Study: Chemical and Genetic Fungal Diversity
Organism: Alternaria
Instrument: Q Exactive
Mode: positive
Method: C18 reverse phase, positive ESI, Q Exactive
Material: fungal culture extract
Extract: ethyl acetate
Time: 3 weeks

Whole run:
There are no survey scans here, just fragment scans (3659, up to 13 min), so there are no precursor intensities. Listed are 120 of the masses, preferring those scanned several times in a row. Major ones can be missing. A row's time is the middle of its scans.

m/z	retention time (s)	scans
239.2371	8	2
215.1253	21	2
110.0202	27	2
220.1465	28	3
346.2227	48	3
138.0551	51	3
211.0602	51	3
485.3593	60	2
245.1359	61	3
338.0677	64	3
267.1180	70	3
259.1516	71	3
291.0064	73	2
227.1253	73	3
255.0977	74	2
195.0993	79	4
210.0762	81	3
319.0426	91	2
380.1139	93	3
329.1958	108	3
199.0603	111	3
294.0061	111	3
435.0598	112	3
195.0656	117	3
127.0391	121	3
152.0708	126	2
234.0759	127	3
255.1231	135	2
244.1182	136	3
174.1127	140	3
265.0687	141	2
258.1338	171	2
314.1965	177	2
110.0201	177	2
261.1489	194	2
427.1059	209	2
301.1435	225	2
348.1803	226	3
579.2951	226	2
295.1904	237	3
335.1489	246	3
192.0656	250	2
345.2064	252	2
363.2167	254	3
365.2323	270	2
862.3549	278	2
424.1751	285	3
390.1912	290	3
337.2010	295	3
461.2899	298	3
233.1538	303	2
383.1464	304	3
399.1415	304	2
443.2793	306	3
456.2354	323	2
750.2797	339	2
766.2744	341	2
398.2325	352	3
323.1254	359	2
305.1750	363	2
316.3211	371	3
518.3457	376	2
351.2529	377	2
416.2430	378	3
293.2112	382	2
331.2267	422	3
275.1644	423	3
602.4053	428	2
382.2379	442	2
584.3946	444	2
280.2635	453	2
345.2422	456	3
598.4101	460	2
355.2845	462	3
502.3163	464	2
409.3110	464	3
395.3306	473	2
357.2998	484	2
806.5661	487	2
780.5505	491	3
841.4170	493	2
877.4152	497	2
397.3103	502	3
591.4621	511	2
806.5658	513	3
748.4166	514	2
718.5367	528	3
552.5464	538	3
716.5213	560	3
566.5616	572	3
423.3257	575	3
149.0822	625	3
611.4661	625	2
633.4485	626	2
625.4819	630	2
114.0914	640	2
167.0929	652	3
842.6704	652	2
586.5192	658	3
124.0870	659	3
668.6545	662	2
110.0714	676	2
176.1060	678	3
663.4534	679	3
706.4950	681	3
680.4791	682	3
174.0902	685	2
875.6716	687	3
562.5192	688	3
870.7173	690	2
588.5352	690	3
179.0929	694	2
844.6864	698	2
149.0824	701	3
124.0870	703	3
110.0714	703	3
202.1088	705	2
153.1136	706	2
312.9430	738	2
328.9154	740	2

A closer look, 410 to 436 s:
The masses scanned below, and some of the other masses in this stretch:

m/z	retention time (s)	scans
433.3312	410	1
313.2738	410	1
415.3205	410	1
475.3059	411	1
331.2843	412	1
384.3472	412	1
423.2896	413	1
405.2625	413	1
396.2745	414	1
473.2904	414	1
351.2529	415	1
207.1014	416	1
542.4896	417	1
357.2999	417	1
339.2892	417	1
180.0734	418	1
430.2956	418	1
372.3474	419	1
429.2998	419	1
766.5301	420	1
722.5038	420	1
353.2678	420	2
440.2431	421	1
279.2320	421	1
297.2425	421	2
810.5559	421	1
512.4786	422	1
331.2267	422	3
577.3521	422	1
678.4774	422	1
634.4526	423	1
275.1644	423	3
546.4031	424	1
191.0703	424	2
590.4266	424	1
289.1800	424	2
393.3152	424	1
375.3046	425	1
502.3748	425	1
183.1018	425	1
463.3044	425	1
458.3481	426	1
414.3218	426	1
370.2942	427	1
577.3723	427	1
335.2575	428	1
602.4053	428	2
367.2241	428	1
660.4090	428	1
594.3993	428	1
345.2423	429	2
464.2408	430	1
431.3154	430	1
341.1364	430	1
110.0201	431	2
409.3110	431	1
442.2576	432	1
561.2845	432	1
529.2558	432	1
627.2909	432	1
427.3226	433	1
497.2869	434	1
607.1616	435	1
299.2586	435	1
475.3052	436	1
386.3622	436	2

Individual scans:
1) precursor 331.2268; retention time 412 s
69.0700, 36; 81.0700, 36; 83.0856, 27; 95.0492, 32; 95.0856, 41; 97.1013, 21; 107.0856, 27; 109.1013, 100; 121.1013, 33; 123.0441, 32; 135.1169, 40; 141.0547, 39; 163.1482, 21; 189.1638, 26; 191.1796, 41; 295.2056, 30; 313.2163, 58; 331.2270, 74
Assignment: Ion formula C21H31O3+; adduct and structure open. Class: Prenol lipids.
Annotated peaks:
- 69.0700 C5H9+
- 81.0700 C6H9+
- 83.0856 C6H11+
- 95.0492 C6H7O+
- 95.0856 C7H11+
- 97.1013 C7H13+
- 107.0856 C8H11+
- 109.1013 C8H13+
- 121.1013 C9H13+
- 123.0441 C7H7O2+
- 135.1169 C10H15+
- 141.0547 C7H9O3+
- 163.1482 C12H19+
- 189.1638 C14H21+
- 191.1796 C14H23+
- 295.2056 C21H27O+
- 313.2163 C21H29O2+
- 331.2270 precursor

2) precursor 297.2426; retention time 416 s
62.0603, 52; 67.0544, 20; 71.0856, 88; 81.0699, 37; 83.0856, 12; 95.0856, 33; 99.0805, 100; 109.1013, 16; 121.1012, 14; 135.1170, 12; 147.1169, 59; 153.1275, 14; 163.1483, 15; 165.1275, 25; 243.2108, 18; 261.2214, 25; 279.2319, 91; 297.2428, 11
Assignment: Ion formula C18H33O3+; adduct and structure open.
Annotated peaks:
- 67.0544 C5H7+
- 71.0856 C5H11+
- 81.0699 C6H9+
- 83.0856 C6H11+
- 95.0856 C7H11+
- 99.0805 C6H11O+
- 109.1013 C8H13+
- 121.1012 C9H13+
- 135.1170 C10H15+
- 147.1169 C11H15+
- 153.1275 C10H17O+
- 163.1483 C12H19+
- 165.1275 C11H17O+
- 243.2108 C18H27+
- 261.2214 C18H29O+
- 279.2319 C18H31O2+
- 297.2428 precursor

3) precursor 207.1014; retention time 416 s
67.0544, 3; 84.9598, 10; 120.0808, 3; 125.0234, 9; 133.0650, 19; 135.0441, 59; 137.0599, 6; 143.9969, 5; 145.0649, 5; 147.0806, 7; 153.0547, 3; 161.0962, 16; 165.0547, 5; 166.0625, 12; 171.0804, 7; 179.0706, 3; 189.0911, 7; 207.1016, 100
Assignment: Ion formula C12H15O3+; adduct and structure open.
Annotated peaks:
- 67.0544 C5H7+
- 125.0234 C6H5O3+
- 133.0650 C9H9O+
- 135.0441 C8H7O2+
- 137.0599 C8H9O2+
- 145.0649 C10H9O+
- 147.0806 C10H11O+
- 153.0547 C8H9O3+
- 161.0962 C11H13O+
- 165.0547 C9H9O3+
- 166.0625 C9H10O3+•
- 171.0804 C12H11O+
- 179.0706 C10H11O3+
- 189.0911 C12H13O2+
- 207.1016 precursor

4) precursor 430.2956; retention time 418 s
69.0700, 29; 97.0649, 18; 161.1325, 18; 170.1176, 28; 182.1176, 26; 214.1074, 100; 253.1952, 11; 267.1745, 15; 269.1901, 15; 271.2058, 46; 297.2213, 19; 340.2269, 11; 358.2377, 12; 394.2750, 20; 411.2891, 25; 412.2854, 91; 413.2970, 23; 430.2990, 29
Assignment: Level 3: C26H39NO4 | [M+H]+ | CCC(C)c1c(O)c(C(=O)C2C3C(C)CC(C)CC3C=CC2C2(C)OC2C)c(O)n1C or isomer.
Annotated peaks:
- 69.0700 C5H9+
- 97.0649 C6H9O+
- 161.1325 C12H17+
- 170.1176 C9H16NO2+
- 182.1176 C10H16NO2+
- 214.1074 C10H16NO4+
- 340.2269 C22H30NO2+
- 358.2377 C22H32NO3+
- 394.2750 C26H36NO2+
- 412.2854 C26H38NO3+
- 430.2990 precursor

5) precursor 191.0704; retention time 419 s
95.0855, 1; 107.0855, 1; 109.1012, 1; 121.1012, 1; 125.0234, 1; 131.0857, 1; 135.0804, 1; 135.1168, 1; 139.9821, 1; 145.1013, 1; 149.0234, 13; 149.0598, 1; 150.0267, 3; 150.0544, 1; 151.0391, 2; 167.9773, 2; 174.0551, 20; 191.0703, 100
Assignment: Ion formula C11H11O3+; adduct and structure open. May be an in-source fragment.

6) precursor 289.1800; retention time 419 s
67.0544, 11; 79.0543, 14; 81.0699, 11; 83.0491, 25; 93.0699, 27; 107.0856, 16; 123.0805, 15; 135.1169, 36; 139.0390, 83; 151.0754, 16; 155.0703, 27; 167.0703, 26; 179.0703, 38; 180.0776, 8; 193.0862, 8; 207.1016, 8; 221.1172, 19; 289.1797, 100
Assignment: Ion formula C18H25O3+; adduct and structure open.
Annotated peaks:
- 67.0544 C5H7+
- 79.0543 C6H7+
- 81.0699 C6H9+
- 83.0491 C5H7O+
- 93.0699 C7H9+
- 107.0856 C8H11+
- 123.0805 C8H11O+
- 135.1169 C10H15+
- 139.0390 C7H7O3+
- 151.0754 C9H11O2+
- 155.0703 C8H11O3+
- 167.0703 C9H11O3+
- 179.0703 C10H11O3+
- 193.0862 C11H13O3+
- 207.1016 C12H15O3+
- 221.1172 C13H17O3+
- 289.1797 precursor

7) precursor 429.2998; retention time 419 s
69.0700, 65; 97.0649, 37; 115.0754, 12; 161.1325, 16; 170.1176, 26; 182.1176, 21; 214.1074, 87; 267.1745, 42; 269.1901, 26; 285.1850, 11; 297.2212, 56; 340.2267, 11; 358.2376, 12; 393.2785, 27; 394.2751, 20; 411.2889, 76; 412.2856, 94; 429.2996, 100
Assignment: Ion C27H41O4+, likely [M+H]+ of C27H40O4; structure open.
Candidates for C27H40O4 [M+H]+, with the chance of each:
- 0.09 CC1CCC2(OC1)OC1CC3(O)C4CCC5=CC(=O)CCC5(C)C4CCC3(C)C1C2C
- 0.04 CC1CCC2(OC1)OC1CC3C4CC(O)C5=CC(=O)CCC5(C)C4CCC3(C)C1C2C
- 0.87 not listed
Annotated peaks:
- 69.0700 C5H9+
- 97.0649 C6H9O+
- 115.0754 C6H11O2+
- 161.1325 C12H17+
- 267.1745 C19H23O+
- 269.1901 C19H25O+
- 285.1850 C19H25O2+
- 297.2212 C21H29O+
- 393.2785 C27H37O2+
- 411.2889 C27H39O3+
- 429.2996 precursor

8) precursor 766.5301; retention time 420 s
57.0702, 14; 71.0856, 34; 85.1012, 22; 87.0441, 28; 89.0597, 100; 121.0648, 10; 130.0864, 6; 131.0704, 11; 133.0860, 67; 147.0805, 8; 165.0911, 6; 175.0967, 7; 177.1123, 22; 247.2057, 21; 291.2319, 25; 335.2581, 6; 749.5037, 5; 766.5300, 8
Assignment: Tentatively CCCCCCCCCc1ccc(OCCOCCOCCOCCOCCOCCOCCOCCOCCOCCOCCOCCO)cc1 or a related isomer (C39H72O13, [M+NH4]+).
Candidates for C39H72O13 [M+NH4]+, with the chance of each:
- 0.33 CCCCCCCCCc1ccc(OCCOCCOCCOCCOCCOCCOCCOCCOCCOCCOCCOCCO)cc1
- 0.04 CCCCCCC(C)(C)c1ccc(OCCOCCOCCOCCOCCOCCOCCOCCOCCOCCOCCOCCO)cc1
- 0.63 not listed
Annotated peaks:
- 57.0702 C4H9+
- 71.0856 C5H11+
- 85.1012 C6H13+
- 87.0441 C4H7O2+
- 89.0597 C4H9O2+
- 121.0648 C8H9O+
- 131.0704 C6H11O3+
- 133.0860 C6H13O3+
- 147.0805 C10H11O+
- 165.0911 C10H13O2+
- 175.0967 C8H15O4+
- 177.1123 C8H17O4+
- 247.2057 C17H27O+
- 291.2319 C19H31O2+
- 335.2581 C21H35O3+
- 749.5037 C39H73O13+
- 766.5300 precursor

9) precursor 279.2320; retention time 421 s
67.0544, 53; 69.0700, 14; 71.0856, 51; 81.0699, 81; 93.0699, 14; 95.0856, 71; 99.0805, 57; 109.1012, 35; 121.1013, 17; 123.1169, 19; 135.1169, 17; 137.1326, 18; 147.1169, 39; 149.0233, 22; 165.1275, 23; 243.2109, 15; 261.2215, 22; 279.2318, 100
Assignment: Ion formula C18H31O2+; adduct and structure open. Class: Fatty Acyls.
Annotated peaks:
- 67.0544 C5H7+
- 69.0700 C5H9+
- 71.0856 C5H11+
- 81.0699 C6H9+
- 93.0699 C7H9+
- 95.0856 C7H11+
- 99.0805 C6H11O+
- 109.1012 C8H13+
- 121.1013 C9H13+
- 123.1169 C9H15+
- 135.1169 C10H15+
- 137.1326 C10H17+
- 147.1169 C11H15+
- 165.1275 C11H17O+
- 243.2109 C18H27+
- 261.2215 C18H29O+
- 279.2318 precursor

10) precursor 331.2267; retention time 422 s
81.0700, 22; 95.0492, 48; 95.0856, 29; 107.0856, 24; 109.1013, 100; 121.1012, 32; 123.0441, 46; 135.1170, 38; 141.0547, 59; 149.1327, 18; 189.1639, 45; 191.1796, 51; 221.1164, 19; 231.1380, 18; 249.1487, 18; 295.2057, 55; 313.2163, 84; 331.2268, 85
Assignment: Ion formula C21H31O3+; adduct and structure open. Class: Prenol lipids.
Annotated peaks:
- 81.0700 C6H9+
- 95.0492 C6H7O+
- 95.0856 C7H11+
- 107.0856 C8H11+
- 109.1013 C8H13+
- 121.1012 C9H13+
- 123.0441 C7H7O2+
- 135.1170 C10H15+
- 141.0547 C7H9O3+
- 149.1327 C11H17+
- 189.1639 C14H21+
- 191.1796 C14H23+
- 221.1164 C13H17O3+
- 231.1380 C15H19O2+
- 249.1487 C15H21O3+
- 295.2057 C21H27O+
- 313.2163 C21H29O2+
- 331.2268 precursor

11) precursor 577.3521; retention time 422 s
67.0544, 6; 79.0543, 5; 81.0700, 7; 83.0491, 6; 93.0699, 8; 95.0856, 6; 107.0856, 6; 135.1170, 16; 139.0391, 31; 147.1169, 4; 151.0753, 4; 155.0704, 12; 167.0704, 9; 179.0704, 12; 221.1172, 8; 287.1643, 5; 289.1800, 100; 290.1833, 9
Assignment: Ion formula C36H49O6+; adduct and structure open. Class: Pyrans.
Annotated peaks:
- 67.0544 C5H7+
- 79.0543 C6H7+
- 81.0700 C6H9+
- 83.0491 C5H7O+
- 93.0699 C7H9+
- 95.0856 C7H11+
- 107.0856 C8H11+
- 135.1170 C10H15+
- 139.0391 C7H7O3+
- 151.0753 C9H11O2+
- 155.0704 C8H11O3+
- 167.0704 C9H11O3+
- 179.0704 C10H11O3+
- 221.1172 C13H17O3+
- 287.1643 C18H23O3+
- 289.1800 C18H25O3+

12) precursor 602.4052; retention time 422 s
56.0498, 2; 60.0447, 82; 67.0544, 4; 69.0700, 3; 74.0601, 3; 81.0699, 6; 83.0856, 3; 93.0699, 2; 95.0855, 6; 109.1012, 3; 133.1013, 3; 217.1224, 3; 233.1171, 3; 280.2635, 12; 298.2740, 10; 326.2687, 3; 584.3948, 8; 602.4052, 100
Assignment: Best ion formula, uncertain: C35H56NO7+.
Annotated peaks:
- 60.0447 C2H6NO+
- 67.0544 C5H7+
- 69.0700 C5H9+
- 81.0699 C6H9+
- 95.0855 C7H11+
- 280.2635 C18H34NO+
- 298.2740 C18H36NO2+
- 326.2687 C19H36NO3+
- 584.3948 C35H54NO6+
- 602.4052 precursor

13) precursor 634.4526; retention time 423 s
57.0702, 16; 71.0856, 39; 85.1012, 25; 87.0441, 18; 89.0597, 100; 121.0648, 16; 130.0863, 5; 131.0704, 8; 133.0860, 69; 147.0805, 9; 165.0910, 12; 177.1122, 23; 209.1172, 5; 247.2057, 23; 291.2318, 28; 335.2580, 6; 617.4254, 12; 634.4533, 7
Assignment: C33H60O10, seen as [M+NH4]+. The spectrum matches Nonoxynol-9, O(CCOCCOCCOCCOCCOCCOCCO)CCOCCOc1ccc(CCCCCCCCC)cc1 (MSI level 2). Class: Benzenoids > Phenol ethers.
Annotated peaks:
- 57.0702 C4H9+ (piece *CCCC)
- 71.0856 C5H11+ (piece *CCCCC)
- 85.1012 C6H13+ (piece *CCCCCC)
- 87.0441 C4H7O2+
- 89.0597 C4H9O2+ (piece *CCOCCO)
- 121.0648 C8H9O+
- 131.0704 C6H11O3+
- 133.0860 C6H13O3+ (piece *CCOCCOCCO)
- 147.0805 C10H11O+
- 165.0910 C10H13O2+
- 177.1122 C8H17O4+ (piece *CCOCCOCCOCCO)
- 209.1172 C12H17O3+
- 247.2057 C17H27O+ (piece *CCOc1ccc(CCCCCCCCC)cc1)
- 291.2318 C19H31O2+ (piece *CCOCCOc1ccc(CCCCCCCCC)cc1)
- 335.2580 C21H35O3+ (piece *CCOCCOCCOc1ccc(CCCCCCCCC)cc1)
- 617.4254 C33H61O10+
- 634.4533 precursor

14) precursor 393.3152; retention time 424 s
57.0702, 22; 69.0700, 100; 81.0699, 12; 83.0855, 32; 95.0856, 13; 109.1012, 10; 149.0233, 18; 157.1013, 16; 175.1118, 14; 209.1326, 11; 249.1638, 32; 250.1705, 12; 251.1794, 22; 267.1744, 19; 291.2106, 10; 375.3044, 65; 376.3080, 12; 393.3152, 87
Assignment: Ion formula C28H41O+; adduct and structure open. Class: Steroids and steroid derivatives.
Annotated peaks:
- 57.0702 C4H9+
- 69.0700 C5H9+
- 81.0699 C6H9+
- 83.0855 C6H11+
- 95.0856 C7H11+
- 109.1012 C8H13+
- 157.1013 C12H13+
- 175.1118 C12H15O+
- 209.1326 C16H17+
- 249.1638 C19H21+
- 251.1794 C19H23+
- 267.1744 C19H23O+
- 291.2106 C22H27+
- 375.3044 C28H39+
- 393.3152 precursor

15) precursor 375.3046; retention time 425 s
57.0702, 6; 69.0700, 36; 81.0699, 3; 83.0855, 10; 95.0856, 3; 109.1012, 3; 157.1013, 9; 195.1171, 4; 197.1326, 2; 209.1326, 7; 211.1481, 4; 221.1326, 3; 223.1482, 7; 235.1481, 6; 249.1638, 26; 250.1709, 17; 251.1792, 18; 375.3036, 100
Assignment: Ion formula C28H39+; adduct and structure open.
Annotated peaks:
- 57.0702 C4H9+
- 69.0700 C5H9+
- 81.0699 C6H9+
- 83.0855 C6H11+
- 95.0856 C7H11+
- 109.1012 C8H13+
- 157.1013 C12H13+
- 195.1171 C15H15+
- 197.1326 C15H17+
- 209.1326 C16H17+
- 211.1481 C16H19+
- 221.1326 C17H17+
- 223.1482 C17H19+
- 235.1481 C18H19+
- 249.1638 C19H21+
- 250.1709 C19H22+•
- 251.1792 C19H23+
- 375.3036 precursor

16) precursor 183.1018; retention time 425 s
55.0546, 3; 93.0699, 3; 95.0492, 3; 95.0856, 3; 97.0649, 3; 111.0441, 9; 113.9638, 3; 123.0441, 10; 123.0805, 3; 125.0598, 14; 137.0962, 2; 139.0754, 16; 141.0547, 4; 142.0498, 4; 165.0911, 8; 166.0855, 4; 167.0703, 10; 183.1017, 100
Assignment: Ion C10H15O3+, likely [M+H]+ of C10H14O3; structure open.
Annotated peaks:
- 55.0546 C4H7+
- 93.0699 C7H9+
- 95.0492 C6H7O+
- 95.0856 C7H11+
- 97.0649 C6H9O+
- 111.0441 C6H7O2+
- 123.0441 C7H7O2+
- 123.0805 C8H11O+
- 125.0598 C7H9O2+
- 137.0962 C9H13O+
- 139.0754 C8H11O2+
- 141.0547 C7H9O3+
- 165.0911 C10H13O2+
- 167.0703 C9H11O3+
- 183.1017 precursor

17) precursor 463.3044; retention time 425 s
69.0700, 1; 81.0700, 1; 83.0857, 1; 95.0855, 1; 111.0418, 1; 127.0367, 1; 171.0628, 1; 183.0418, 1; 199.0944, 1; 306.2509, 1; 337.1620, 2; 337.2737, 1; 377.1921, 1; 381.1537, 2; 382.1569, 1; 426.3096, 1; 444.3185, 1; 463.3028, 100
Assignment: Ion C25H44NaO6+, likely [M+Na]+ of C25H44O6; structure open. This ion alone may not settle the call.
Annotated peaks:
- 69.0700 C5H9+
- 81.0700 C6H9+
- 83.0857 C6H11+
- 95.0855 C7H11+
- 111.0418 C4H8NaO2+
- 127.0367 C4H8NaO3+
- 171.0628 C6H12NaO4+
- 199.0944 C8H16NaO4+
- 337.1620 C16H26NaO6+
- 337.2737 C21H37O3+
- 463.3028 precursor

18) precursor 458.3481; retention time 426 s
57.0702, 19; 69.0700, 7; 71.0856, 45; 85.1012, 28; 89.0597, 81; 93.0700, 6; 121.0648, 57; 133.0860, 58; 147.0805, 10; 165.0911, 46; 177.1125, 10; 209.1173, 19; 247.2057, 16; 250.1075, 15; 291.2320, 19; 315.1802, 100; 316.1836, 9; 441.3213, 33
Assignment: Elutes with scan 17, and the two masses fit one molecule, C25H44O6, as [M+Na]+ there and [M+NH4]+ here. The ion is then C25H48NO6+.
Candidates for C25H44O6 [M+NH4]+, with the chance of each:
- 0.28 CCCCCCC(C)(C)c1ccc(OCCOCCOCCOCCOCCO)cc1
- 0.14 CCCCCCCCCc1ccc(OCCOCCOCCOCCOCCO)cc1
- 0.58 not listed
Annotated peaks:
- 57.0702 C4H9+
- 69.0700 C5H9+
- 71.0856 C5H11+
- 85.1012 C6H13+
- 93.0700 C7H9+
- 121.0648 C8H9O+
- 147.0805 C10H11O+
- 165.0911 C10H13O2+
- 209.1173 C12H17O3+
- 247.2057 C17H27O+
- 315.1802 C16H27O6+
- 441.3213 C25H45O6+

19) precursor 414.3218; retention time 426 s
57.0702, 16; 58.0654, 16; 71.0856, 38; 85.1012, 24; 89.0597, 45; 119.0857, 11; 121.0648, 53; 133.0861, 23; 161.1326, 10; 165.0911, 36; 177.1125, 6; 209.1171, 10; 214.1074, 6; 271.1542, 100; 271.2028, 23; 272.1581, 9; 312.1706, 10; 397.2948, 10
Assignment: Ion formula C23H44NO5+; adduct and structure open.
Annotated peaks:
- 57.0702 C4H9+
- 71.0856 C5H11+
- 85.1012 C6H13+
- 119.0857 C9H11+
- 121.0648 C8H9O+
- 161.1326 C12H17+
- 165.0911 C10H13O2+
- 209.1171 C12H17O3+
- 214.1074 C10H16NO4+
- 271.1542 C14H23O5+
- 397.2948 C23H41O5+

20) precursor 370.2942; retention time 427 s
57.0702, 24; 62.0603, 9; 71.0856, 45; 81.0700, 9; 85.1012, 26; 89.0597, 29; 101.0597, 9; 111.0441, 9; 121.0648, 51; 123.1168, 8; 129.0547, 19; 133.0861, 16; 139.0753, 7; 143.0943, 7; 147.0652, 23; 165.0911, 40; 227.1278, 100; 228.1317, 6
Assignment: Ion formula C21H40NO4+; adduct and structure open. Class: Phenol ethers.
Annotated peaks:
- 57.0702 C4H9+
- 71.0856 C5H11+
- 81.0700 C6H9+
- 85.1012 C6H13+
- 101.0597 C5H9O2+
- 111.0441 C6H7O2+
- 121.0648 C8H9O+
- 123.1168 C9H15+
- 129.0547 C6H9O3+
- 139.0753 C8H11O2+
- 147.0652 C6H11O4+
- 165.0911 C10H13O2+
- 227.1278 C12H19O4+

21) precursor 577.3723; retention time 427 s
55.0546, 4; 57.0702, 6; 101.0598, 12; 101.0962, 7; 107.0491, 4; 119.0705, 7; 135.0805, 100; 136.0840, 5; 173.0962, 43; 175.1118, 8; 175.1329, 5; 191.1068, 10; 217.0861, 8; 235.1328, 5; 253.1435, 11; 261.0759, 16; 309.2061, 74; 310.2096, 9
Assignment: Best ion formula, uncertain: C33H53O8+.
Annotated peaks:
- 55.0546 C4H7+
- 57.0702 C4H9+
- 101.0598 C5H9O2+
- 101.0962 C6H13O+
- 119.0705 C5H11O3+
- 135.0805 C9H11O+
- 173.0962 C12H13O+
- 175.1118 C12H15O+
- 175.1329 C9H19O3+
- 191.1068 C12H15O2+
- 217.0861 C13H13O3+
- 235.1328 C14H19O3+
- 253.1435 C14H21O4+
- 261.0759 C14H13O5+
- 309.2061 C18H29O4+

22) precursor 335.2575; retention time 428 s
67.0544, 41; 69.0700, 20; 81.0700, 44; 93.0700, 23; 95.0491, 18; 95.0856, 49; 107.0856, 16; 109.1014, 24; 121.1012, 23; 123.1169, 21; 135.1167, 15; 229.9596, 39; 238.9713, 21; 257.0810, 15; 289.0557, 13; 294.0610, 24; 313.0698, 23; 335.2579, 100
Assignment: Best ion formula, uncertain: C21H35O3+.
Annotated peaks:
- 67.0544 C5H7+
- 69.0700 C5H9+
- 81.0700 C6H9+
- 93.0700 C7H9+
- 95.0491 C6H7O+
- 95.0856 C7H11+
- 107.0856 C8H11+
- 109.1014 C8H13+
- 121.1012 C9H13+
- 123.1169 C9H15+
- 135.1167 C10H15+
- 335.2579 precursor

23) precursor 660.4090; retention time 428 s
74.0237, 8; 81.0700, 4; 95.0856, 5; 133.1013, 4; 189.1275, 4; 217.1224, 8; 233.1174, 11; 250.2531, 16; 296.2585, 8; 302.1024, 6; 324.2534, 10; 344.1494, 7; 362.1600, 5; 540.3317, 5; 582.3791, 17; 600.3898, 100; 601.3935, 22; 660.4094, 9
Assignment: Precursor loses C2H4O2 to 600.3898. By mass alone: 74.0237 C2H4NO2+. Ranked ion formulas (unconfirmed): C35H59NNaO9+, score 0.21; C37H58NO9+, score 0.08.

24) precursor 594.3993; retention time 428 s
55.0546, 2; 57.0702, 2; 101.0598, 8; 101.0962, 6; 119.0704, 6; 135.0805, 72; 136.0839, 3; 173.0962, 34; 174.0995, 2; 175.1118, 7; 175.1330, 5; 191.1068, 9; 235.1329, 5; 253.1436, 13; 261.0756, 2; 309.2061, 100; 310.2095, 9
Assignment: Ion C33H56NO8+, likely [M+NH4]+ of C33H52O8; structure open. Class: Benzene and substituted derivatives.
Candidates for C33H52O8 [M+NH4]+, with the chance of each:
- 0.21 CCCCOCCOCC(O)COc1ccc(C(C)(C)c2ccc(OCC(O)COCCOCCCC)cc2)cc1 (in silico)
- 0.79 not listed
Annotated peaks:
- 101.0598 C5H9O2+
- 101.0962 C6H13O+
- 119.0704 C5H11O3+
- 135.0805 C9H11O+
- 173.0962 C12H13O+
- 175.1118 C12H15O+
- 175.1330 C9H19O3+
- 191.1068 C12H15O2+
- 235.1329 C14H19O3+
- 253.1436 C14H21O4+
- 309.2061 C18H29O4+

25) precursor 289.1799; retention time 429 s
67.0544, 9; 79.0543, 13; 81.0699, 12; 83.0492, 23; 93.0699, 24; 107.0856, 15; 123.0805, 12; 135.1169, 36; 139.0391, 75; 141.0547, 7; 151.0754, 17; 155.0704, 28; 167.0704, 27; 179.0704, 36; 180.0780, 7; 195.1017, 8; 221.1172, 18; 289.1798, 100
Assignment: Ion formula C18H25O3+; adduct and structure open.
Annotated peaks:
- 67.0544 C5H7+
- 79.0543 C6H7+
- 81.0699 C6H9+
- 83.0492 C5H7O+
- 93.0699 C7H9+
- 107.0856 C8H11+
- 123.0805 C8H11O+
- 135.1169 C10H15+
- 139.0391 C7H7O3+
- 141.0547 C7H9O3+
- 151.0754 C9H11O2+
- 155.0704 C8H11O3+
- 167.0704 C9H11O3+
- 179.0704 C10H11O3+
- 195.1017 C11H15O3+
- 221.1172 C13H17O3+
- 289.1798 precursor

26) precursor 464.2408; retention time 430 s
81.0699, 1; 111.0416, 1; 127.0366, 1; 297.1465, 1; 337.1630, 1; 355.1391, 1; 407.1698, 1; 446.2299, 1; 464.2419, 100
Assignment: Best ion formula, uncertain: C26H35NNaO5+. This ion alone may not settle the call.
Annotated peaks:
- 81.0699 C6H9+
- 111.0416 C4H8NaO2+
- 127.0366 C4H8NaO3+
- 297.1465 C17H22NaO3+
- 355.1391 C18H22NNaO5+•
- 407.1698 C22H26NNaO5+•
- 446.2299 C26H33NNaO4+
- 464.2419 precursor

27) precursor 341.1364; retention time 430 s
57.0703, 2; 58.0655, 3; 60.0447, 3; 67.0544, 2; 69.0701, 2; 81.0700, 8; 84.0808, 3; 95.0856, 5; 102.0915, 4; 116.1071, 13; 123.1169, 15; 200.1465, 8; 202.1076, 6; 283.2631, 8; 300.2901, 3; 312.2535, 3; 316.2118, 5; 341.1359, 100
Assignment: By mass alone: 123.1169 C9H15+, 116.1071 C6H14NO+, 102.0915 C5H12NO+, 95.0856 C7H11+, 84.0808 C5H10N+, 81.0700 C6H9+, 69.0701 C5H9+, 67.0544 C5H7+, 60.0447 C2H6NO+, 58.0655 C3H8N+, 57.0703 C4H9+.

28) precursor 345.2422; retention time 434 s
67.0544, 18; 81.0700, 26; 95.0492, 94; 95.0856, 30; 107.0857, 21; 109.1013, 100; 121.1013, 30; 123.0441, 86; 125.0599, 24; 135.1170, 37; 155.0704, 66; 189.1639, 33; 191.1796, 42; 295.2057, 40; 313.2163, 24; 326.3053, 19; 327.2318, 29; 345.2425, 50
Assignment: Ion formula C22H33O3+; adduct and structure open. Class: Prenol lipids.
Annotated peaks:
- 67.0544 C5H7+
- 81.0700 C6H9+
- 95.0492 C6H7O+
- 95.0856 C7H11+
- 107.0857 C8H11+
- 109.1013 C8H13+
- 121.1013 C9H13+
- 123.0441 C7H7O2+
- 125.0599 C7H9O2+
- 135.1170 C10H15+
- 155.0704 C8H11O3+
- 189.1639 C14H21+
- 191.1796 C14H23+
- 295.2057 C21H27O+
- 313.2163 C21H29O2+
- 327.2318 C22H31O2+
- 345.2425 precursor

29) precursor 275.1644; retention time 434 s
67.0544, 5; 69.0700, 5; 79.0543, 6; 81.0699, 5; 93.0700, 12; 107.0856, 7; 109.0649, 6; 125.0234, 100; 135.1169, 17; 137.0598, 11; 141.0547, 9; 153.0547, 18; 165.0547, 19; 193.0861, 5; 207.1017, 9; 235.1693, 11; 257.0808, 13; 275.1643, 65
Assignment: Ion C17H23O3+, likely [M+H]+ of C17H22O3; structure open.
Candidates for C17H22O3 [M+H]+, with the chance of each:
- 0.24 Cc1c(O)cc(C2C(C)C=CC3CCCCC32)oc1=O
- 0.19 CC=CC=CCCCCC=Cc1cc(O)c(C)c(=O)o1
- 0.57 not listed
Annotated peaks:
- 67.0544 C5H7+
- 69.0700 C5H9+
- 79.0543 C6H7+
- 81.0699 C6H9+
- 93.0700 C7H9+
- 107.0856 C8H11+
- 109.0649 C7H9O+
- 125.0234 C6H5O3+
- 135.1169 C10H15+
- 137.0598 C8H9O2+
- 141.0547 C7H9O3+
- 153.0547 C8H9O3+
- 165.0547 C9H9O3+
- 193.0861 C11H13O3+
- 207.1017 C12H15O3+
- 275.1643 precursor

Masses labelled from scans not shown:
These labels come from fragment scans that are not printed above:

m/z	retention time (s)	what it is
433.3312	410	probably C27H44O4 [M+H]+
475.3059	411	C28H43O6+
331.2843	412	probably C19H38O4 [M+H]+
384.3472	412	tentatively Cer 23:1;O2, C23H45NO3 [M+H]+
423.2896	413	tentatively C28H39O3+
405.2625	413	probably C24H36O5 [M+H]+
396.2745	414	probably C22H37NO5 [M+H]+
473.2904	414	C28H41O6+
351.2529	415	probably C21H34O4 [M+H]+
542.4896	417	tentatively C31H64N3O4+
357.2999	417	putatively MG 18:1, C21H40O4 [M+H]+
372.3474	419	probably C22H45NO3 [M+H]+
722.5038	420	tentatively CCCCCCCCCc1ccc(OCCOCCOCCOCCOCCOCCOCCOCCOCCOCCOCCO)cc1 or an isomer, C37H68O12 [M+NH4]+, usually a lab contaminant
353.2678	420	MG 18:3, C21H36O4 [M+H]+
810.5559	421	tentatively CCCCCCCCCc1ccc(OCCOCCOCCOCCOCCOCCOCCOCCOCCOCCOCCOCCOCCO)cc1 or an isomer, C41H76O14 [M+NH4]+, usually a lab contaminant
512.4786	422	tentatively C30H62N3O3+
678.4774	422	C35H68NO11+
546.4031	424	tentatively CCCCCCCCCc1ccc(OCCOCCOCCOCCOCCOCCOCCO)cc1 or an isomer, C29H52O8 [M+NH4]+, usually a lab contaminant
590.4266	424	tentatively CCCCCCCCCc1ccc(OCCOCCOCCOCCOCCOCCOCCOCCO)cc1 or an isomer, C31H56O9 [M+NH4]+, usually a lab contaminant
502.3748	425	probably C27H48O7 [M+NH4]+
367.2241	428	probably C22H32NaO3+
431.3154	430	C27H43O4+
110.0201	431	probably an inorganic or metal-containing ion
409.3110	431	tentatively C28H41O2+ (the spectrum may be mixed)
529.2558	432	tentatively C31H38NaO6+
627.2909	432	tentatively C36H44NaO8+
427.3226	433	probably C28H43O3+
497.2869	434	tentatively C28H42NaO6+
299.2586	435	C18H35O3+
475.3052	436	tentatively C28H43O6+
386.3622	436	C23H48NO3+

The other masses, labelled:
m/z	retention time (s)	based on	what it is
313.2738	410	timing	probably [M+H-H2O]+ of the molecule that gives 331.2843 (C19H38O4)
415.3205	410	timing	probably [M+H-H2O]+ of the molecule that gives 433.3312 (C27H44O4)
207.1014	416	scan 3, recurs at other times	C12H15O3+ (perhaps background, or a peak's tail)
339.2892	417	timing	probably [M+H-H2O]+ of the molecule that gives 357.2999 (putatively MG 18:1)
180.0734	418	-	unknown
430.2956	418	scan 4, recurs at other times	tentatively CCC(C)c1c(O)c(C(=O)C2C3C(C)CC(C)CC3C=CC2C2(C)OC2C)c(O)n1C or an isomer, C26H39NO4 [M+H]+ (perhaps background, or a peak's tail)
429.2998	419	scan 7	probably C27H40O4 [M+H]+
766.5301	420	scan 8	tentatively CCCCCCCCCc1ccc(OCCOCCOCCOCCOCCOCCOCCOCCOCCOCCOCCOCCO)cc1 or an isomer, C39H72O13 [M+NH4]+, usually a lab contaminant
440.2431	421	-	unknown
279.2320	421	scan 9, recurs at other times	C18H31O2+ (perhaps background, or a peak's tail)
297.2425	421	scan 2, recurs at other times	C18H33O3+ (perhaps background, or a peak's tail)
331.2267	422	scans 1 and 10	C21H31O3+
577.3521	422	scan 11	C36H49O6+
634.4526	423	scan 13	putatively Nonoxynol-9, C33H60O10 [M+NH4]+, usually a lab contaminant
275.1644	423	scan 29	probably C17H22O3 [M+H]+
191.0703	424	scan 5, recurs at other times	probably C11H11O3+ (perhaps background, or a peak's tail)
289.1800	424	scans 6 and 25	C18H25O3+
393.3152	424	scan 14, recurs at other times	C28H41O+ (perhaps background, or a peak's tail)
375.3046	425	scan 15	C28H39+
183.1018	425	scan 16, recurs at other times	probably C10H14O3 [M+H]+ (perhaps background, or a peak's tail)
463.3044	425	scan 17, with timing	probably [M+Na]+ of the molecule that gives 458.3481 (C25H44O6)
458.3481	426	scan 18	probably C25H44O6 [M+NH4]+
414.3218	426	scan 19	C23H44NO5+
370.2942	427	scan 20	C21H40NO4+
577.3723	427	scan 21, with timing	probably [M+H]+ of the molecule that gives 594.3993 (C33H52O8)
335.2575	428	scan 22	tentatively C21H35O3+
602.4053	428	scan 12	tentatively C35H56NO7+
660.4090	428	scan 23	unknown
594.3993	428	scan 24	probably C33H52O8 [M+NH4]+
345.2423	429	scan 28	C22H33O3+
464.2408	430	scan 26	tentatively C26H35NNaO5+
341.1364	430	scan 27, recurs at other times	unknown (perhaps background, or a peak's tail)
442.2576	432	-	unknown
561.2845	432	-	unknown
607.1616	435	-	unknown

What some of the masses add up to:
- At 410 s, 2 masses probably come from one molecule, C27H44O4: 433.3312 [M+H]+ and 415.3205 [M+H-H2O]+.
- At 412 s, 2 masses probably come from one molecule, C19H38O4: 331.2843 [M+H]+ and 313.2738 [M+H-H2O]+.
- At 417 s, 2 masses probably come from one molecule, putatively MG 18:1 (C21H40O4): 357.2999 [M+H]+ and 339.2892 [M+H-H2O]+.
- At 426 s, 2 masses probably come from one molecule, C25H44O6: 458.3481 [M+NH4]+ and 463.3044 [M+Na]+.
- At 428 s, 2 masses probably come from one molecule, C33H52O8: 594.3993 [M+NH4]+ and 577.3723 [M+H]+.